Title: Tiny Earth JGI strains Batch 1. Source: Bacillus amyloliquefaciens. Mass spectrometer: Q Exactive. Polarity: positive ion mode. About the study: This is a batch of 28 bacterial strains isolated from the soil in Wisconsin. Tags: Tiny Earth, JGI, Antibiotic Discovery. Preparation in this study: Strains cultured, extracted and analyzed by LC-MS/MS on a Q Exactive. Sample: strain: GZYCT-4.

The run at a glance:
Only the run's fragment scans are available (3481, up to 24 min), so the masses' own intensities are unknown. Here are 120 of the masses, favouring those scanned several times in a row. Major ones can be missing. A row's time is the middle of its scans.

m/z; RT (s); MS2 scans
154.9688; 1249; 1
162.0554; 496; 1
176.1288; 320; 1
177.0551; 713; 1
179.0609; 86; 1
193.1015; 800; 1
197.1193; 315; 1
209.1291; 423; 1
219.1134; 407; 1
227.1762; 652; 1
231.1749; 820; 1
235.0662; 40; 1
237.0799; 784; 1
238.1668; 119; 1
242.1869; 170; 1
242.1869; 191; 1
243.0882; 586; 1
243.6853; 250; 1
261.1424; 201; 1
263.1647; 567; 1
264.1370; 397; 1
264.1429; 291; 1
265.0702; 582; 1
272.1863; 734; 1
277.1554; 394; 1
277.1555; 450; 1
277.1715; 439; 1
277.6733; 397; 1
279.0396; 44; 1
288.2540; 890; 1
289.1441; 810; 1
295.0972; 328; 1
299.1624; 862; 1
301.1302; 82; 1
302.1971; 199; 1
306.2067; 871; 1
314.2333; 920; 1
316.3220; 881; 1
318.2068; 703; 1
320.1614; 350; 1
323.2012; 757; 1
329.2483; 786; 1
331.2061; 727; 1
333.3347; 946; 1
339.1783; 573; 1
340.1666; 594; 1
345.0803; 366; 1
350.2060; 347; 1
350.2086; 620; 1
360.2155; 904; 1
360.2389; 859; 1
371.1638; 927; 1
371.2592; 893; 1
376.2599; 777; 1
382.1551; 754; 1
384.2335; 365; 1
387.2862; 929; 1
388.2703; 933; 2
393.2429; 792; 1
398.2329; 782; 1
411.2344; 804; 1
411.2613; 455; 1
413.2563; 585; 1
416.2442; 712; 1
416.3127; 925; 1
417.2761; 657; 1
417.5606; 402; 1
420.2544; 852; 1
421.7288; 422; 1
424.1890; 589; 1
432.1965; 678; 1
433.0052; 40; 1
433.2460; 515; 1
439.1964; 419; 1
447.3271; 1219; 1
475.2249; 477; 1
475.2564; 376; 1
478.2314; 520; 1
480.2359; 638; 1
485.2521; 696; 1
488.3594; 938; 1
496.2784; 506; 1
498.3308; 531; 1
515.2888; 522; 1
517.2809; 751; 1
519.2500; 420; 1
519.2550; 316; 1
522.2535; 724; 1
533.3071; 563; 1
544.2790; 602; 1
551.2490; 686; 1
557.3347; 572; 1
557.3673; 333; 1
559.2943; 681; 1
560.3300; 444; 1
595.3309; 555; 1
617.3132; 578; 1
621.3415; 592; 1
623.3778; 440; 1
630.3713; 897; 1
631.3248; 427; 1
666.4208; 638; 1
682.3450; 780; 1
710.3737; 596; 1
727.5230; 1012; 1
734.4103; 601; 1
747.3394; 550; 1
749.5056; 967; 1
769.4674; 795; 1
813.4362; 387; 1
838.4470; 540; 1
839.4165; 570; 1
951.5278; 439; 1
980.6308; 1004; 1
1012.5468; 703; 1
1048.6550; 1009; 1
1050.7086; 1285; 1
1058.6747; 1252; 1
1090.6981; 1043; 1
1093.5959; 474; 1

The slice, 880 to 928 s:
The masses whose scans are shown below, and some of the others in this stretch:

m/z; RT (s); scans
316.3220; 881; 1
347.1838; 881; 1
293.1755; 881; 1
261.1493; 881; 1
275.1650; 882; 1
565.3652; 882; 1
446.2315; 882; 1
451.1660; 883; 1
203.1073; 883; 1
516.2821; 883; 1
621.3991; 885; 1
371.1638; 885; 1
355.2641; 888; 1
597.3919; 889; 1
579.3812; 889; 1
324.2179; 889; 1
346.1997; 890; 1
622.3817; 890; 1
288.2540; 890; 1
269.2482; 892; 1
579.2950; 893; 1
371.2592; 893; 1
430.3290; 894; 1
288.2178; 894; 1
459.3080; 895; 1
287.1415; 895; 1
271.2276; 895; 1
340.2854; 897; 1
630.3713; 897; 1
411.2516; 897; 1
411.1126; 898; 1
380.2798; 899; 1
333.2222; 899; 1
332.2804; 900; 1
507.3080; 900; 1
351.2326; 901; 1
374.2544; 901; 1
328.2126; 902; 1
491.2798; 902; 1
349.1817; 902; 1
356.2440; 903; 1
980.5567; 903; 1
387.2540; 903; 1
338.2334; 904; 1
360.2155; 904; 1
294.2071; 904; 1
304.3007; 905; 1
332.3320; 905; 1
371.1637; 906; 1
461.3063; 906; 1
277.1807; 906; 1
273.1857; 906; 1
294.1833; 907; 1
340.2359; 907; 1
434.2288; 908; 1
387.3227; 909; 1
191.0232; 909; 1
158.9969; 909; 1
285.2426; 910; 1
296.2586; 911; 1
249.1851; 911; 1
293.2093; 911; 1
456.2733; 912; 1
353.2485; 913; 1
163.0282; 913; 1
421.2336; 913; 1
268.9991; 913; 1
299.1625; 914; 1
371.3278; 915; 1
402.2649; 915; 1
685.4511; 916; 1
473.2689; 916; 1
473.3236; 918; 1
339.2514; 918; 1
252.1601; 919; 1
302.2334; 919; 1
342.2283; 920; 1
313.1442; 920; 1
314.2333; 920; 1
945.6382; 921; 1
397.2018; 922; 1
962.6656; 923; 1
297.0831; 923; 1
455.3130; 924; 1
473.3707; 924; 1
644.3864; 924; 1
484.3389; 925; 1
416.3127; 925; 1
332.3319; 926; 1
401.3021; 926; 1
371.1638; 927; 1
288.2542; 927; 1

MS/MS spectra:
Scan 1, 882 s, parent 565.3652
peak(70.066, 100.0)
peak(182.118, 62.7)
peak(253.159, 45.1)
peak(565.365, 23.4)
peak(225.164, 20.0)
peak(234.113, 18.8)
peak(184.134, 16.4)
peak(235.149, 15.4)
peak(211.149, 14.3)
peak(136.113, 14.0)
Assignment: Small ions: 136.113 C9H14N+. No formula scored well. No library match.

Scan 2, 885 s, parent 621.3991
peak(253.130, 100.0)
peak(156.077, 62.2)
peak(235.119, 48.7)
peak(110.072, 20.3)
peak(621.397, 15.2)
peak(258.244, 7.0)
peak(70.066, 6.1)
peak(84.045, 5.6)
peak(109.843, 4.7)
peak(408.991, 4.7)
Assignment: Small ions: 156.077 C6H10N3O2+, 110.072 C5H8N3+, 84.045 C4H6NO+. Often a marker: 110.072 (histidine immonium); isomers are possible. No formula scored well. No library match.

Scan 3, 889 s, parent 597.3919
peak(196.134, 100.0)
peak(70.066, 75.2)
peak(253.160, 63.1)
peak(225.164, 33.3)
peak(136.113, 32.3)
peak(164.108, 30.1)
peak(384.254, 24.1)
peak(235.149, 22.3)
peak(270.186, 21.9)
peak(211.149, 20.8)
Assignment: Tentative composition C35H53N2O6+. (p = 0.88).
Assigned peaks:
- 384.254 C24H34NO3+
- 270.186 C18H24NO+
- 253.160 C18H21O+
- 235.149 C18H19+
- 225.164 C17H21+
- 211.149 C16H19+
- 196.134 C11H18NO2+
- 164.108 C10H14NO+
- 136.113 C9H14N+
- 70.066 C4H8N+

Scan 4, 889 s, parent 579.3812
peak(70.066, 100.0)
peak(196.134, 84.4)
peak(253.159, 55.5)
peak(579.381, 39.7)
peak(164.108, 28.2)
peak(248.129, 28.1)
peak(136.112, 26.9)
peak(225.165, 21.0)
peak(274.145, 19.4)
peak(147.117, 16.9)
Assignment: Tentative composition C35H51N2O5+. (p = 0.78).
Assigned peaks:
- 579.381 C35H51N2O5+ precursor
- 274.145 C16H20NO3+
- 253.159 C18H21O+
- 248.129 C14H18NO3+
- 225.165 C17H21+
- 196.134 C11H18NO2+
- 164.108 C10H14NO+
- 147.117 C11H15+
- 136.112 C9H14N+
- 70.066 C4H8N+

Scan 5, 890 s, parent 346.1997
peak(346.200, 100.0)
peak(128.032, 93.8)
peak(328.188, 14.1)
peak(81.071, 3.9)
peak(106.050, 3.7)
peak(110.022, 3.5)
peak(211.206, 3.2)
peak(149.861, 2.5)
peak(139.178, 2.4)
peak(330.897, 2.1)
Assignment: Ion C18H29NNaO4+, likely [M+Na]+ of C18H29NO4; structure open. (p = 0.82).
Structure candidates for C18H29NO4 [M+Na]+, most likely first:
- CC(C)=CCCC(C)=CCCC(C)=CC(=O)NC(CO)C(=O)O (in silico) (0.15)
- something else (0.85)
Assigned peaks:
- 346.200 C18H29NNaO4+ precursor
- 128.032 C3H7NNaO3+
- 81.071 C6H9+

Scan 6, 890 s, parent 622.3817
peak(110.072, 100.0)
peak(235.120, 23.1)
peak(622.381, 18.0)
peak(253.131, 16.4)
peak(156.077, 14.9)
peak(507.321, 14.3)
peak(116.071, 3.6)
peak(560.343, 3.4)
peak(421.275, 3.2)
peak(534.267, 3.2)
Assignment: Small ions: 156.077 C6H10N3O2+, 110.072 C5H8N3+. Often a marker: 110.072 (histidine immonium); isomers are possible. No formula scored well. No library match.

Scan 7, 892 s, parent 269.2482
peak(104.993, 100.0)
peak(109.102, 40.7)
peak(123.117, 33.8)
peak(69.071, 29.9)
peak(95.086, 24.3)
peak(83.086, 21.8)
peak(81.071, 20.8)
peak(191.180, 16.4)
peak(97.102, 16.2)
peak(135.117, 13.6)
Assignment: Ion C17H33O2+, likely [M+H]+ of C17H32O2; structure open. (p = 0.72).
Assigned peaks:
- 191.180 C14H23+
- 135.117 C10H15+
- 123.117 C9H15+
- 109.102 C8H13+
- 97.102 C7H13+
- 95.086 C7H11+
- 83.086 C6H11+
- 81.071 C6H9+
- 69.071 C5H9+

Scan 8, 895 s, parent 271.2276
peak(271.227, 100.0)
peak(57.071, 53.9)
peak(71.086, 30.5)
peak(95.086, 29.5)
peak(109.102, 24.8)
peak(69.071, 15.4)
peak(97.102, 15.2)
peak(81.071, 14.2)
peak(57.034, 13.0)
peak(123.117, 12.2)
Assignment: Probably MG 13:0, C16H32O4, as [M+H-H2O]+. (p = 0.85).
Assigned peaks:
- 271.227 C16H31O3+ precursor
- 123.117 C9H15+
- 109.102 C8H13+
- 97.102 C7H13+
- 95.086 C7H11+
- 81.071 C6H9+
- 71.086 C5H11+
- 69.071 C5H9+
- 57.071 C4H9+
- 57.034 C3H5O+

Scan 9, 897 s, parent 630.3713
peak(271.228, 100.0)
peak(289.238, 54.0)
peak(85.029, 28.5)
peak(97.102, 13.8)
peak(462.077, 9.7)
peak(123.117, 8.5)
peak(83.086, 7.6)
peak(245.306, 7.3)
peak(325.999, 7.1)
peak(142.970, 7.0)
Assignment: Tentative composition C28H56NO14+.
Assigned peaks:
- 289.238 C16H33O4+
- 271.228 C16H31O3+
- 123.117 C9H15+
- 97.102 C7H13+
- 85.029 C4H5O2+
- 83.086 C6H11+

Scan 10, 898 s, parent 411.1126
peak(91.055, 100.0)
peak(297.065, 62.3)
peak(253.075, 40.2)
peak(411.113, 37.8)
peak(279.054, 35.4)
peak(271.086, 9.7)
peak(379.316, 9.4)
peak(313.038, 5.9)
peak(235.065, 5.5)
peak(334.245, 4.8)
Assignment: Small ions: 91.055 C7H7+. Often a marker: 91.055 (benzyl or tropylium); isomers are possible. Formula candidates: C19H23O8S+, score 0.09. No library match.

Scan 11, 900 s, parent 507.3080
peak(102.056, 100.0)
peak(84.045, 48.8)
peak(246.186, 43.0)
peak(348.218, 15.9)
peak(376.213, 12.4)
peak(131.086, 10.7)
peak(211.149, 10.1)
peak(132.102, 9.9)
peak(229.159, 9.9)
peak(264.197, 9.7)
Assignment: Tentative composition C27H43N2O7+. (p = 0.71).
Assigned peaks:
- 376.213 C21H30NO5+
- 348.218 C20H30NO4+
- 264.197 C16H26NO2+
- 246.186 C16H24NO+
- 229.159 C16H21O+
- 211.149 C16H19+
- 132.102 C6H14NO2+
- 131.086 C10H11+
- 102.056 C4H8NO2+
- 84.045 C4H6NO+

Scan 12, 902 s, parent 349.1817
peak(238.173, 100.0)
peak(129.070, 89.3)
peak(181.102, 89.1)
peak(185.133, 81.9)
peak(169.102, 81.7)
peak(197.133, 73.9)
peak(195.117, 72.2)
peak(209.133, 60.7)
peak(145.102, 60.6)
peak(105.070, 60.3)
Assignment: Small ions: 169.102 C13H13+, 145.102 C11H13+, 129.070 C10H9+, 105.070 C8H9+. Formula candidates: C20H26FO4+, score 0.22; C23H25O3+, score 0.15. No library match.

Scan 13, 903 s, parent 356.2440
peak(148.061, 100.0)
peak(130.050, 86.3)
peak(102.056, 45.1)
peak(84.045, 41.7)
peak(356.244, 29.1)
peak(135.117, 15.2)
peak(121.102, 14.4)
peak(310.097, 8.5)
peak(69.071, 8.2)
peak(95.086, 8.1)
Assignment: A weak lead: FA 14:1 amide of glutamic acid, C19H33NO5, [M+H]+. (p = 0.66).
Assigned peaks:
- 356.244 C19H34NO5+ precursor
- 148.061 C5H10NO4+
- 135.117 C10H15+
- 130.050 C5H8NO3+
- 121.102 C9H13+
- 102.056 C4H8NO2+
- 95.086 C7H11+
- 84.045 C4H6NO+
- 69.071 C5H9+

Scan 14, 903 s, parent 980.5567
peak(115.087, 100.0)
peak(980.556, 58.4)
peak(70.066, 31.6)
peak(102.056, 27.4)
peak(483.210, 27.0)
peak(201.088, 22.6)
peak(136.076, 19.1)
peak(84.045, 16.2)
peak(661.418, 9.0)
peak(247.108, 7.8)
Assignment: Tentative composition C47H78N7O15+. (p = 0.58).
Assigned peaks:
- 980.556 C47H78N7O15+ precursor
- 247.108 C13H15N2O3+
- 201.088 C8H13N2O4+
- 136.076 C8H10NO+
- 115.087 C5H11N2O+
- 102.056 C4H8NO2+
- 84.045 C4H6NO+
- 70.066 C4H8N+

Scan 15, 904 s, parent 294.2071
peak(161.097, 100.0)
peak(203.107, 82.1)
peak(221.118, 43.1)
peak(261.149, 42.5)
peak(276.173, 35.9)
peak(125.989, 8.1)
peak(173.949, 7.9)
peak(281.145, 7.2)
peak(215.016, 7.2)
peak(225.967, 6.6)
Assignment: Tentative composition C17H28NO3+. (p = 0.75).
Assigned peaks:
- 276.173 C17H24O3+•
- 221.118 C13H17O3+
- 161.097 C11H13O+

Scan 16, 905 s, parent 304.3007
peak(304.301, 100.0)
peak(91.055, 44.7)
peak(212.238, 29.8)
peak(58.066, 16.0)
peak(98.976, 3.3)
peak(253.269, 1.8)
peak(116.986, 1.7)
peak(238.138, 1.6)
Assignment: Likely Benzododecinium, CCCCCCCCCCCC[N+](C)(C)Cc1ccccc1 or a close isomer (C21H38N, [M]+). (p = 0.86).
Assigned peaks:
- 304.301 C21H38N+ precursor
- 212.238 C14H30N+
- 91.055 C7H7+
- 58.066 C3H8N+

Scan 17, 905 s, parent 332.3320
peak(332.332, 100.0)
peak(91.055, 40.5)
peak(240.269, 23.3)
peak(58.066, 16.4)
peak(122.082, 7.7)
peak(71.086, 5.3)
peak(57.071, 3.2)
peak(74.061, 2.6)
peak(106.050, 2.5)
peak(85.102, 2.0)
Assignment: Likely Benzyl-dimethyl-tetradecylammonium, CCCCCCCCCCCCCC[N+](C)(C)Cc1ccccc1 or a close isomer (C23H42N, [M]+). (p = 0.82).
Assigned peaks:
- 332.332 C23H42N+ precursor
- 240.269 C16H34N+
- 91.055 C7H7+
- 85.102 C6H13+
- 71.086 C5H11+
- 58.066 C3H8N+
- 57.071 C4H9+

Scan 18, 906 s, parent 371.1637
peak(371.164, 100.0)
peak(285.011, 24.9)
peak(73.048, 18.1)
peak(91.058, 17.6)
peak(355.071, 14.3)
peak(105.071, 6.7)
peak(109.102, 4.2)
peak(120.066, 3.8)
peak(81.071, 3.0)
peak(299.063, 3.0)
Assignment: Reads as siloxane background ion. (p = 0.95)

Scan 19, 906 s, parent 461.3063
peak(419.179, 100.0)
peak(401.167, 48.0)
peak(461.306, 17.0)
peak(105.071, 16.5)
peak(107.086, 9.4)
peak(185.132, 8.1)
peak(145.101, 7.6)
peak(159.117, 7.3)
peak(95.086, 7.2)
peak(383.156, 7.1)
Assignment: Small ions: 159.117 C12H15+, 145.101 C11H13+, 107.086 C8H11+, 105.071 C8H9+, 95.086 C7H11+. No formula scored well. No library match.

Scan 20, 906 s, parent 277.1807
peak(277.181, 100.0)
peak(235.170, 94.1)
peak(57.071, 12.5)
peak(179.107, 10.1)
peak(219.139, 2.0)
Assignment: Tentatively (2,6-ditert-butyl-4-formylphenyl) acetate, CC(=O)Oc1c(C(C)(C)C)cc(C=O)cc1C(C)(C)C or a related isomer (C17H24O3, [M+H]+). (p = 0.51).
Structure candidates for C17H24O3 [M+H]+, most likely first:
- (2,6-ditert-butyl-4-formylphenyl) acetate, CC(=O)Oc1c(C(C)(C)C)cc(C=O)cc1C(C)(C)C (0.35)
- (2,4-ditert-butyl-6-formylphenyl) acetate, CC(=O)Oc1c(C=O)cc(C(C)(C)C)cc1C(C)(C)C (0.05)
- (3,6-ditert-butyl-2-formylphenyl) acetate, CC(=O)Oc1c(C(C)(C)C)ccc(C(C)(C)C)c1C=O (0.03)
- CC(=O)OC=C1C=C(C(C)(C)C)C(=O)C(C(C)(C)C)=C1 (0.03)
- something else (0.54)
Assigned peaks:
- 277.181 C17H25O3+ precursor
- 235.170 C15H23O2+
- 179.107 C11H15O2+
- 57.071 C4H9+

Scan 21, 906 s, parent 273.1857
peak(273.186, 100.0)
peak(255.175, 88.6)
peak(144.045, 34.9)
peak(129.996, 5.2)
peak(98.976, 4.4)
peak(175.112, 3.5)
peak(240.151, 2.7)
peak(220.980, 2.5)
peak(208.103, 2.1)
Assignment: [M+H]+ of C18H24O2; best candidate, uncertain: Galaxolidone, CC1COC(=O)c2cc3c(cc21)C(C)(C)C(C)C3(C)C. (p = 0.69).
Structure candidates for C18H24O2 [M+H]+, most likely first:
- Galaxolidone, CC1COC(=O)c2cc3c(cc21)C(C)(C)C(C)C3(C)C (0.69)
- something else (0.31)
Assigned peaks:
- 273.186 C18H25O2+ precursor
- 255.175 C18H23O+

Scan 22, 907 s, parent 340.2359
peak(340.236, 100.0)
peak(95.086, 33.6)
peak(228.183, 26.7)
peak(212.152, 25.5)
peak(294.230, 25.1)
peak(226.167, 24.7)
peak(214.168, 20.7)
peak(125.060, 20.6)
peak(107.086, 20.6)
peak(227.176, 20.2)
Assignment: Neutral losses: CH2O2 to 294.230. Small ions: 125.060 C7H9O2+, 107.086 C8H11+, 95.086 C7H11+. No formula scored well. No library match.

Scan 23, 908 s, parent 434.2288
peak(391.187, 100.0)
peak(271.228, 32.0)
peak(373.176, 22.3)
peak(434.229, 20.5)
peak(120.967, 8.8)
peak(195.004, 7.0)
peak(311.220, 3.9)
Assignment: Probably LPE 13:0, C18H38NO7P, as [M+Na]+. (p = 0.83).
Assigned peaks:
- 434.229 C18H38NNaO7P+ precursor
- 391.187 C16H33NaO7P+
- 373.176 C16H31NaO6P+
- 271.228 C16H31O3+
- 195.004 C3H9NaO6P+

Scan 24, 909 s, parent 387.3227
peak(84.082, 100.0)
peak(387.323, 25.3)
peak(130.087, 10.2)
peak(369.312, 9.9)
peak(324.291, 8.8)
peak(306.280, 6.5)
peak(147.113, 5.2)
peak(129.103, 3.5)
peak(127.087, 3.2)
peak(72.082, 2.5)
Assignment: Likely 3-hydroxyhexadecanoyl ornithine, CCCCCCCCCCCCCC(O)CC(=O)NC(CCCN)C(=O)O or a close isomer (C21H42N2O4, [M+H]+). (p = 0.78). Class: Carboxylic acids and derivatives.
Assigned peaks:
- 387.323 C21H43N2O4+ precursor
- 369.312 C21H41N2O3+
- 324.291 C20H38NO2+
- 306.280 C20H36NO+
- 147.113 C6H15N2O2+
- 130.087 C6H12NO2+
- 84.082 C5H10N+

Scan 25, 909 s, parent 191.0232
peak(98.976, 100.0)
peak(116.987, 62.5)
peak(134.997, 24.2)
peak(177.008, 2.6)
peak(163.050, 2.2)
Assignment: Likely calcium adduct ion: CaC5H11O5+. (p = 0.88)

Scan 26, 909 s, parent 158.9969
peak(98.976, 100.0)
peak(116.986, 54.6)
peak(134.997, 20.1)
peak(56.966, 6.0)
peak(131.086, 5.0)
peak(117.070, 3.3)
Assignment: Reads as inorganic or metal-containing ion. (p = 0.80)

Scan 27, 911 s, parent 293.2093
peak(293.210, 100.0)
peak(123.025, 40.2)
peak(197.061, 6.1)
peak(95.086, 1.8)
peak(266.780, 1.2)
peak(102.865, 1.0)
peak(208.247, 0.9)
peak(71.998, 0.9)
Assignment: The ion is C16H30NaO3+. This ion alone may not settle the call.

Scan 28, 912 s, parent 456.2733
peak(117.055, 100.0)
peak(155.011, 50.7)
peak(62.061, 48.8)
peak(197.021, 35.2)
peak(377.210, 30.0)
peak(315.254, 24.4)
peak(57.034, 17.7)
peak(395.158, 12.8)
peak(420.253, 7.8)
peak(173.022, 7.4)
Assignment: Neutral losses: C2H8NO4P to 315.254. Small ions: 117.055 C5H9O3+. No formula scored well. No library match.

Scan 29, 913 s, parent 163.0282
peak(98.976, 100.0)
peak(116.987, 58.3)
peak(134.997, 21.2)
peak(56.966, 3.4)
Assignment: Reads as inorganic or metal-containing ion. (p = 0.80)

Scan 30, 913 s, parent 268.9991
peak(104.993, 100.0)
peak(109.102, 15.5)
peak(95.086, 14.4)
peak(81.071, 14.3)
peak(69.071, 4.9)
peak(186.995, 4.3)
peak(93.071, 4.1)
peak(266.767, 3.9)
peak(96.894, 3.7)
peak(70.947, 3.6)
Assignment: Likely salt cluster ion: C6H9O6Na4+. (p = 0.97)

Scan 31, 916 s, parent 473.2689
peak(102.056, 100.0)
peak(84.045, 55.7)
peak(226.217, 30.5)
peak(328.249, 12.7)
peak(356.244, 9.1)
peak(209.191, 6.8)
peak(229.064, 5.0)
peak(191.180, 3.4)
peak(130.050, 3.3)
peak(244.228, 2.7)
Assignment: Formula candidates: C23H41N2O6S+, score 0.62. Under C23H41N2O6S+: assigned product ions: 356.244 C19H34NO5+, 328.249 C18H34NO4+, 229.064 C9H13N2O3S+, 226.217 C14H28NO+, 209.191 C14H25O+, 102.056 C4H8NO2+, 84.045 C4H6NO+. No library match.

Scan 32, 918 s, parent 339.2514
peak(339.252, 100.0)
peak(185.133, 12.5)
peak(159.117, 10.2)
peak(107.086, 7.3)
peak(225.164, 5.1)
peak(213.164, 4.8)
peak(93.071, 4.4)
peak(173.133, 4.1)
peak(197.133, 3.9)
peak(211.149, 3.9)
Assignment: Small ions: 107.086 C8H11+, 93.071 C7H9+. No formula scored well. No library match.

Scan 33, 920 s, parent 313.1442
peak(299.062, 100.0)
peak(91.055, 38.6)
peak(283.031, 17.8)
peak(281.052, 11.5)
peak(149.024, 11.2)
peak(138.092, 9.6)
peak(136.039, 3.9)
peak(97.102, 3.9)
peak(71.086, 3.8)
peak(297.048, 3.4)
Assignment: Small ions: 138.092 C8H12NO+, 91.055 C7H7+. Often a marker: 91.055 (benzyl or tropylium); isomers are possible. No formula scored well. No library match.

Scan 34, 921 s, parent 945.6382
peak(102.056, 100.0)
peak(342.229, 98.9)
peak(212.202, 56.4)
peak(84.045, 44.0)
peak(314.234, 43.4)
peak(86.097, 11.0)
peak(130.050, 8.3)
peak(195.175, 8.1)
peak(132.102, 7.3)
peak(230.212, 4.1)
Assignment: Tentative composition C48H89N4O14+. This ion alone may not settle the call. (p = 0.63).
Assigned peaks:
- 342.229 C18H32NO5+
- 314.234 C17H32NO4+
- 230.212 C13H28NO2+
- 212.202 C13H26NO+
- 195.175 C13H23O+
- 132.102 C6H14NO2+
- 130.050 C5H8NO3+
- 102.056 C4H8NO2+
- 86.097 C5H12N+
- 84.045 C4H6NO+

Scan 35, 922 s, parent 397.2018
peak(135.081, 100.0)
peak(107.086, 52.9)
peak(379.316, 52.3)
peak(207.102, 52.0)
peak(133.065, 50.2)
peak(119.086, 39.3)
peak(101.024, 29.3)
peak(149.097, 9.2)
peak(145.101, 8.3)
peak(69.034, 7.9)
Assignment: Tentative composition C24H29O5+. (p = 0.70).
Assigned peaks:
- 207.102 C12H15O3+
- 149.097 C10H13O+
- 145.101 C11H13+
- 135.081 C9H11O+
- 133.065 C9H9O+
- 119.086 C9H11+
- 107.086 C8H11+
- 101.024 C4H5O3+
- 69.034 C4H5O+

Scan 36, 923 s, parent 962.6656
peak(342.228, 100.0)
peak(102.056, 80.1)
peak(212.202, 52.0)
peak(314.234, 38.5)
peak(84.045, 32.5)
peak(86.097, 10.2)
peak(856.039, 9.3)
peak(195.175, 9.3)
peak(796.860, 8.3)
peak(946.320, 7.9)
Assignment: Ion C48H92N5O14+, likely [2M+NH4]+ of C24H44N2O7; structure open. This ion alone may not settle the call. (p = 0.81).
Assigned peaks:
- 342.228 C18H32NO5+
- 314.234 C17H32NO4+
- 212.202 C13H26NO+
- 195.175 C13H23O+
- 102.056 C4H8NO2+
- 86.097 C5H12N+
- 84.045 C4H6NO+

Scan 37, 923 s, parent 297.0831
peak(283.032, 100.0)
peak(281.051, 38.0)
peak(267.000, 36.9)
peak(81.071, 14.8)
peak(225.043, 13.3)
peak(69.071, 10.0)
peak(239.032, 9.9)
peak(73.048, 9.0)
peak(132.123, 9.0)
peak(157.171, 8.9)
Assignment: Reads as metal adduct ion. (p = 0.63)

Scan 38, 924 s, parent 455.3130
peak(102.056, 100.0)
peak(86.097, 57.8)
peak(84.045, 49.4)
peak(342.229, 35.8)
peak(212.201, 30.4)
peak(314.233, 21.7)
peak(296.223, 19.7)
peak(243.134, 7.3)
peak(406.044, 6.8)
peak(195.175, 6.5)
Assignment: Elutes with scan 36, and together they fit one molecule, C24H44N2O7, as [2M+NH4]+ there and [M+H-H2O]+ here. The ion is then C24H43N2O6+.
Assigned peaks:
- 342.229 C18H32NO5+
- 314.233 C17H32NO4+
- 296.223 C17H30NO3+
- 243.134 C11H19N2O4+
- 212.201 C13H26NO+
- 195.175 C13H23O+
- 102.056 C4H8NO2+
- 86.097 C5H12N+
- 84.045 C4H6NO+

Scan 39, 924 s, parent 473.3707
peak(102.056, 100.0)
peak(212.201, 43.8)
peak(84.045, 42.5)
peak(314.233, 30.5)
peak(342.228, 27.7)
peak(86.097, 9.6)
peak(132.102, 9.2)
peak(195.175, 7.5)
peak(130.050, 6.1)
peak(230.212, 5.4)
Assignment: Small ions: 132.102 C6H14NO2+, 130.050 C5H8NO3+, 102.056 C4H8NO2+, 86.097 C5H12N+, 84.045 C4H6NO+. Often a marker: 84.045 (glutamate or glutamine fragment); isomers are possible. Formula candidates: C24H49N4O5+, score 0.42. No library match.

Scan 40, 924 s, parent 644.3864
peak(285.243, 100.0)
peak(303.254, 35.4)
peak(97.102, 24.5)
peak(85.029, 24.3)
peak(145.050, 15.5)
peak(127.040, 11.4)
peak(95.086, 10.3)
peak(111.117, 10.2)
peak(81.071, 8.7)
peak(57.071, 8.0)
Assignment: Tentative composition C29H58NO14+.
Assigned peaks:
- 303.254 C17H35O4+
- 285.243 C17H33O3+
- 145.050 C6H9O4+
- 127.040 C6H7O3+
- 111.117 C8H15+
- 97.102 C7H13+
- 95.086 C7H11+
- 85.029 C4H5O2+
- 81.071 C6H9+
- 57.071 C4H9+

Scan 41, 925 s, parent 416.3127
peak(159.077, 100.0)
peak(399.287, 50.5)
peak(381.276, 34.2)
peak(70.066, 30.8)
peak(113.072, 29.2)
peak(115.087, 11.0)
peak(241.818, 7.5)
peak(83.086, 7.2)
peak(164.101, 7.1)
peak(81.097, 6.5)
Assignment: Ion C21H42N3O5+, likely [M+H]+ of C21H41N3O5; structure open. (p = 0.88).
Structure candidates for C21H41N3O5 [M+H]+, most likely first:
- CCCCCCCCCCCCC(O)CC(=O)NC(CCCNC(N)=O)C(=O)O (in silico) (0.19)
- something else (0.81)
Assigned peaks:
- 399.287 C21H39N2O5+
- 381.276 C21H37N2O4+
- 159.077 C6H11N2O3+
- 115.087 C5H11N2O+
- 113.072 C5H9N2O+
- 83.086 C6H11+
- 70.066 C4H8N+

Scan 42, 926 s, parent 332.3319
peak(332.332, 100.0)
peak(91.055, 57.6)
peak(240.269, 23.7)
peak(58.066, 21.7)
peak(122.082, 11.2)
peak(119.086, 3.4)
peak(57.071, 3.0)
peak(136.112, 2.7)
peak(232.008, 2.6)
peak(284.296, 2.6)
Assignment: Likely Benzyl-dimethyl-tetradecylammonium, CCCCCCCCCCCCCC[N+](C)(C)Cc1ccccc1 or a close isomer (C23H42N, [M]+). (p = 0.82). Class: Benzene and substituted derivatives.
Assigned peaks:
- 332.332 C23H42N+ precursor
- 240.269 C16H34N+
- 136.112 C9H14N+
- 119.086 C9H11+
- 91.055 C7H7+
- 58.066 C3H8N+
- 57.071 C4H9+

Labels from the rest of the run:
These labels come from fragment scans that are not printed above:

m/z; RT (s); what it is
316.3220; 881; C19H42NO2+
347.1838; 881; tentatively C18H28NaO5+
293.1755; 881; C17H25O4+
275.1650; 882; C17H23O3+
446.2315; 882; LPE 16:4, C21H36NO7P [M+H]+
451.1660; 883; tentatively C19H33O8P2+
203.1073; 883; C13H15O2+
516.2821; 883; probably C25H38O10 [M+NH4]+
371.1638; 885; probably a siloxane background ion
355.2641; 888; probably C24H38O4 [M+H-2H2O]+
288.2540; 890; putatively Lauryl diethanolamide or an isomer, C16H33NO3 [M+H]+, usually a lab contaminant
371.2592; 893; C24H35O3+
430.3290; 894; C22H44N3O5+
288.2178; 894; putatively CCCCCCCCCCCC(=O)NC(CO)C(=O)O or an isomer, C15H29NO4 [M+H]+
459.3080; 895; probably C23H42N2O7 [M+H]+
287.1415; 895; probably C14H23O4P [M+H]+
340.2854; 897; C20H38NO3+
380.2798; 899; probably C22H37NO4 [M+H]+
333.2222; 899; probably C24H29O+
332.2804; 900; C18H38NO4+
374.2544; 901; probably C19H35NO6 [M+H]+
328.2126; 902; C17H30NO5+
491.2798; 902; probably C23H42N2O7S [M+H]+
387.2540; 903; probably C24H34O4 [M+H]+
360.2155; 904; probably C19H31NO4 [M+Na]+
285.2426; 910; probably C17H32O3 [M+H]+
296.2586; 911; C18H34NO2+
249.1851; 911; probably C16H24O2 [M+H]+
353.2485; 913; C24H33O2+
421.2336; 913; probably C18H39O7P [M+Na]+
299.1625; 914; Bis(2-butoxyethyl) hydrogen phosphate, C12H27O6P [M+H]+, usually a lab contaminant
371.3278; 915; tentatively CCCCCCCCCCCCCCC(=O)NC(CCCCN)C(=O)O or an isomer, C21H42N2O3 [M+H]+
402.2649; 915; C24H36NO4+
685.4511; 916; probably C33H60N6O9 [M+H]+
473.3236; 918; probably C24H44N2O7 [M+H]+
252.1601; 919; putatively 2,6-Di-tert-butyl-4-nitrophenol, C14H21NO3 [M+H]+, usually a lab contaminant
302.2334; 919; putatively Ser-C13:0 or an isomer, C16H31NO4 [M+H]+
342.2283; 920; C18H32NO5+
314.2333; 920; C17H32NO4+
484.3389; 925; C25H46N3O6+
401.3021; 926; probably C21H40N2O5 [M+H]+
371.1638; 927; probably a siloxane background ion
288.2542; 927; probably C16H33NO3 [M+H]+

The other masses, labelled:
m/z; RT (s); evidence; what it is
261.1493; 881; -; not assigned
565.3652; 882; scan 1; not assigned
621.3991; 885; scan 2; not assigned
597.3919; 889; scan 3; tentatively C35H53N2O6+
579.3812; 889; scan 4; tentatively C35H51N2O5+
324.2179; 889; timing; probably [M+H]+ of the molecule that gives 346.1997 (C18H29NO4)
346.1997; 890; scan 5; probably C18H29NO4 [M+Na]+
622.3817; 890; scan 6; not assigned
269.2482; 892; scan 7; probably C17H32O2 [M+H]+
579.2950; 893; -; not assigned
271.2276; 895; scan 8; likely MG 13:0, C16H32O4 [M+H-H2O]+, often an added standard
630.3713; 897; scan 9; tentatively C28H56NO14+
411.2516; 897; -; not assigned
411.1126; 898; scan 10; not assigned
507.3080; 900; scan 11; tentatively C27H43N2O7+
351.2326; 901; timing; probably [M+H-2H2O]+ of the molecule that gives 387.2540 (C24H34O4)
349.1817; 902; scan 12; not assigned
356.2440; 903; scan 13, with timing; tentatively FA 14:1 amide of glutamic acid, C19H33NO5 [M+H]+, though it may just be [M+H-H2O]+ of the molecule that gives 374.2544 (C19H35NO6)
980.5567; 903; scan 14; tentatively C47H78N7O15+
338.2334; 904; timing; probably [M+H]+ of the molecule that gives 360.2155 (C19H31NO4)
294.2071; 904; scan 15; tentatively C17H28NO3+
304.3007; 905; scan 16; likely Benzododecinium or an isomer, C21H38N [M]+, usually a lab contaminant
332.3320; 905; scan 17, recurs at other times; likely Benzyl-dimethyl-tetradecylammonium or an isomer, C23H42N [M]+, usually a lab contaminant (perhaps background, or a peak's tail)
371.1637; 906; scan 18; probably a siloxane background ion
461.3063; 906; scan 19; not assigned
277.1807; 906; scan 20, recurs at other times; tentatively (2,6-ditert-butyl-4-formylphenyl) acetate or an isomer, C17H24O3 [M+H]+, usually a lab contaminant (perhaps background, or a peak's tail)
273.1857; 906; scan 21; tentatively Galaxolidone, C18H24O2 [M+H]+, usually a lab contaminant
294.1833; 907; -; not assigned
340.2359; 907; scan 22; not assigned
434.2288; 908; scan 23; likely LPE 13:0, C18H38NO7P [M+Na]+
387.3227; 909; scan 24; likely 3-hydroxyhexadecanoyl ornithine or an isomer, C21H42N2O4 [M+H]+
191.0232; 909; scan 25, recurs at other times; probably a calcium adduct ion (perhaps background, or a peak's tail)
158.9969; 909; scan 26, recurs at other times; probably an inorganic or metal-containing ion (perhaps background, or a peak's tail)
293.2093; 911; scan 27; probably C16H30NaO3+
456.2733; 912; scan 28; not assigned
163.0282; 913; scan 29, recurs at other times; probably an inorganic or metal-containing ion (perhaps background, or a peak's tail)
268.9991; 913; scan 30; probably a salt cluster ion
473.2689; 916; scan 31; not assigned
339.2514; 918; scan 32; not assigned
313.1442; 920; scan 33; not assigned
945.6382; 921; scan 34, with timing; probably [2M+H]+ of the molecule that gives 473.3236 (C24H44N2O7)
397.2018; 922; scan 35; tentatively C24H29O5+
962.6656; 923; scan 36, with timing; probably [2M+NH4]+ of the molecule that gives 473.3236 (C24H44N2O7)
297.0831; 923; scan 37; probably a metal adduct ion
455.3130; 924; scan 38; tentatively C24H43N2O6+
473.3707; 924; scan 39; not assigned
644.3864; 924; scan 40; tentatively C29H58NO14+
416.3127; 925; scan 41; probably C21H41N3O5 [M+H]+
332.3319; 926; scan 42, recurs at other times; likely Benzyl-dimethyl-tetradecylammonium or an isomer, C23H42N [M]+, usually a lab contaminant (perhaps background, or a peak's tail)

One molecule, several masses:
- At 890 s, 2 masses probably come from one molecule, C18H29NO4: 346.1997 [M+Na]+ and 324.2179 [M+H]+.
- At 903 s, 2 masses probably come from one molecule, C24H34O4: 387.2540 [M+H]+ and 351.2326 [M+H-2H2O]+.
- At 904 s, 2 masses probably come from one molecule, C19H31NO4: 360.2155 [M+Na]+ and 338.2334 [M+H]+.
- At 918 s, 3 masses probably come from one molecule, C24H44N2O7: 473.3236 [M+H]+, 945.6382 [2M+H]+ and 962.6656 [2M+NH4]+.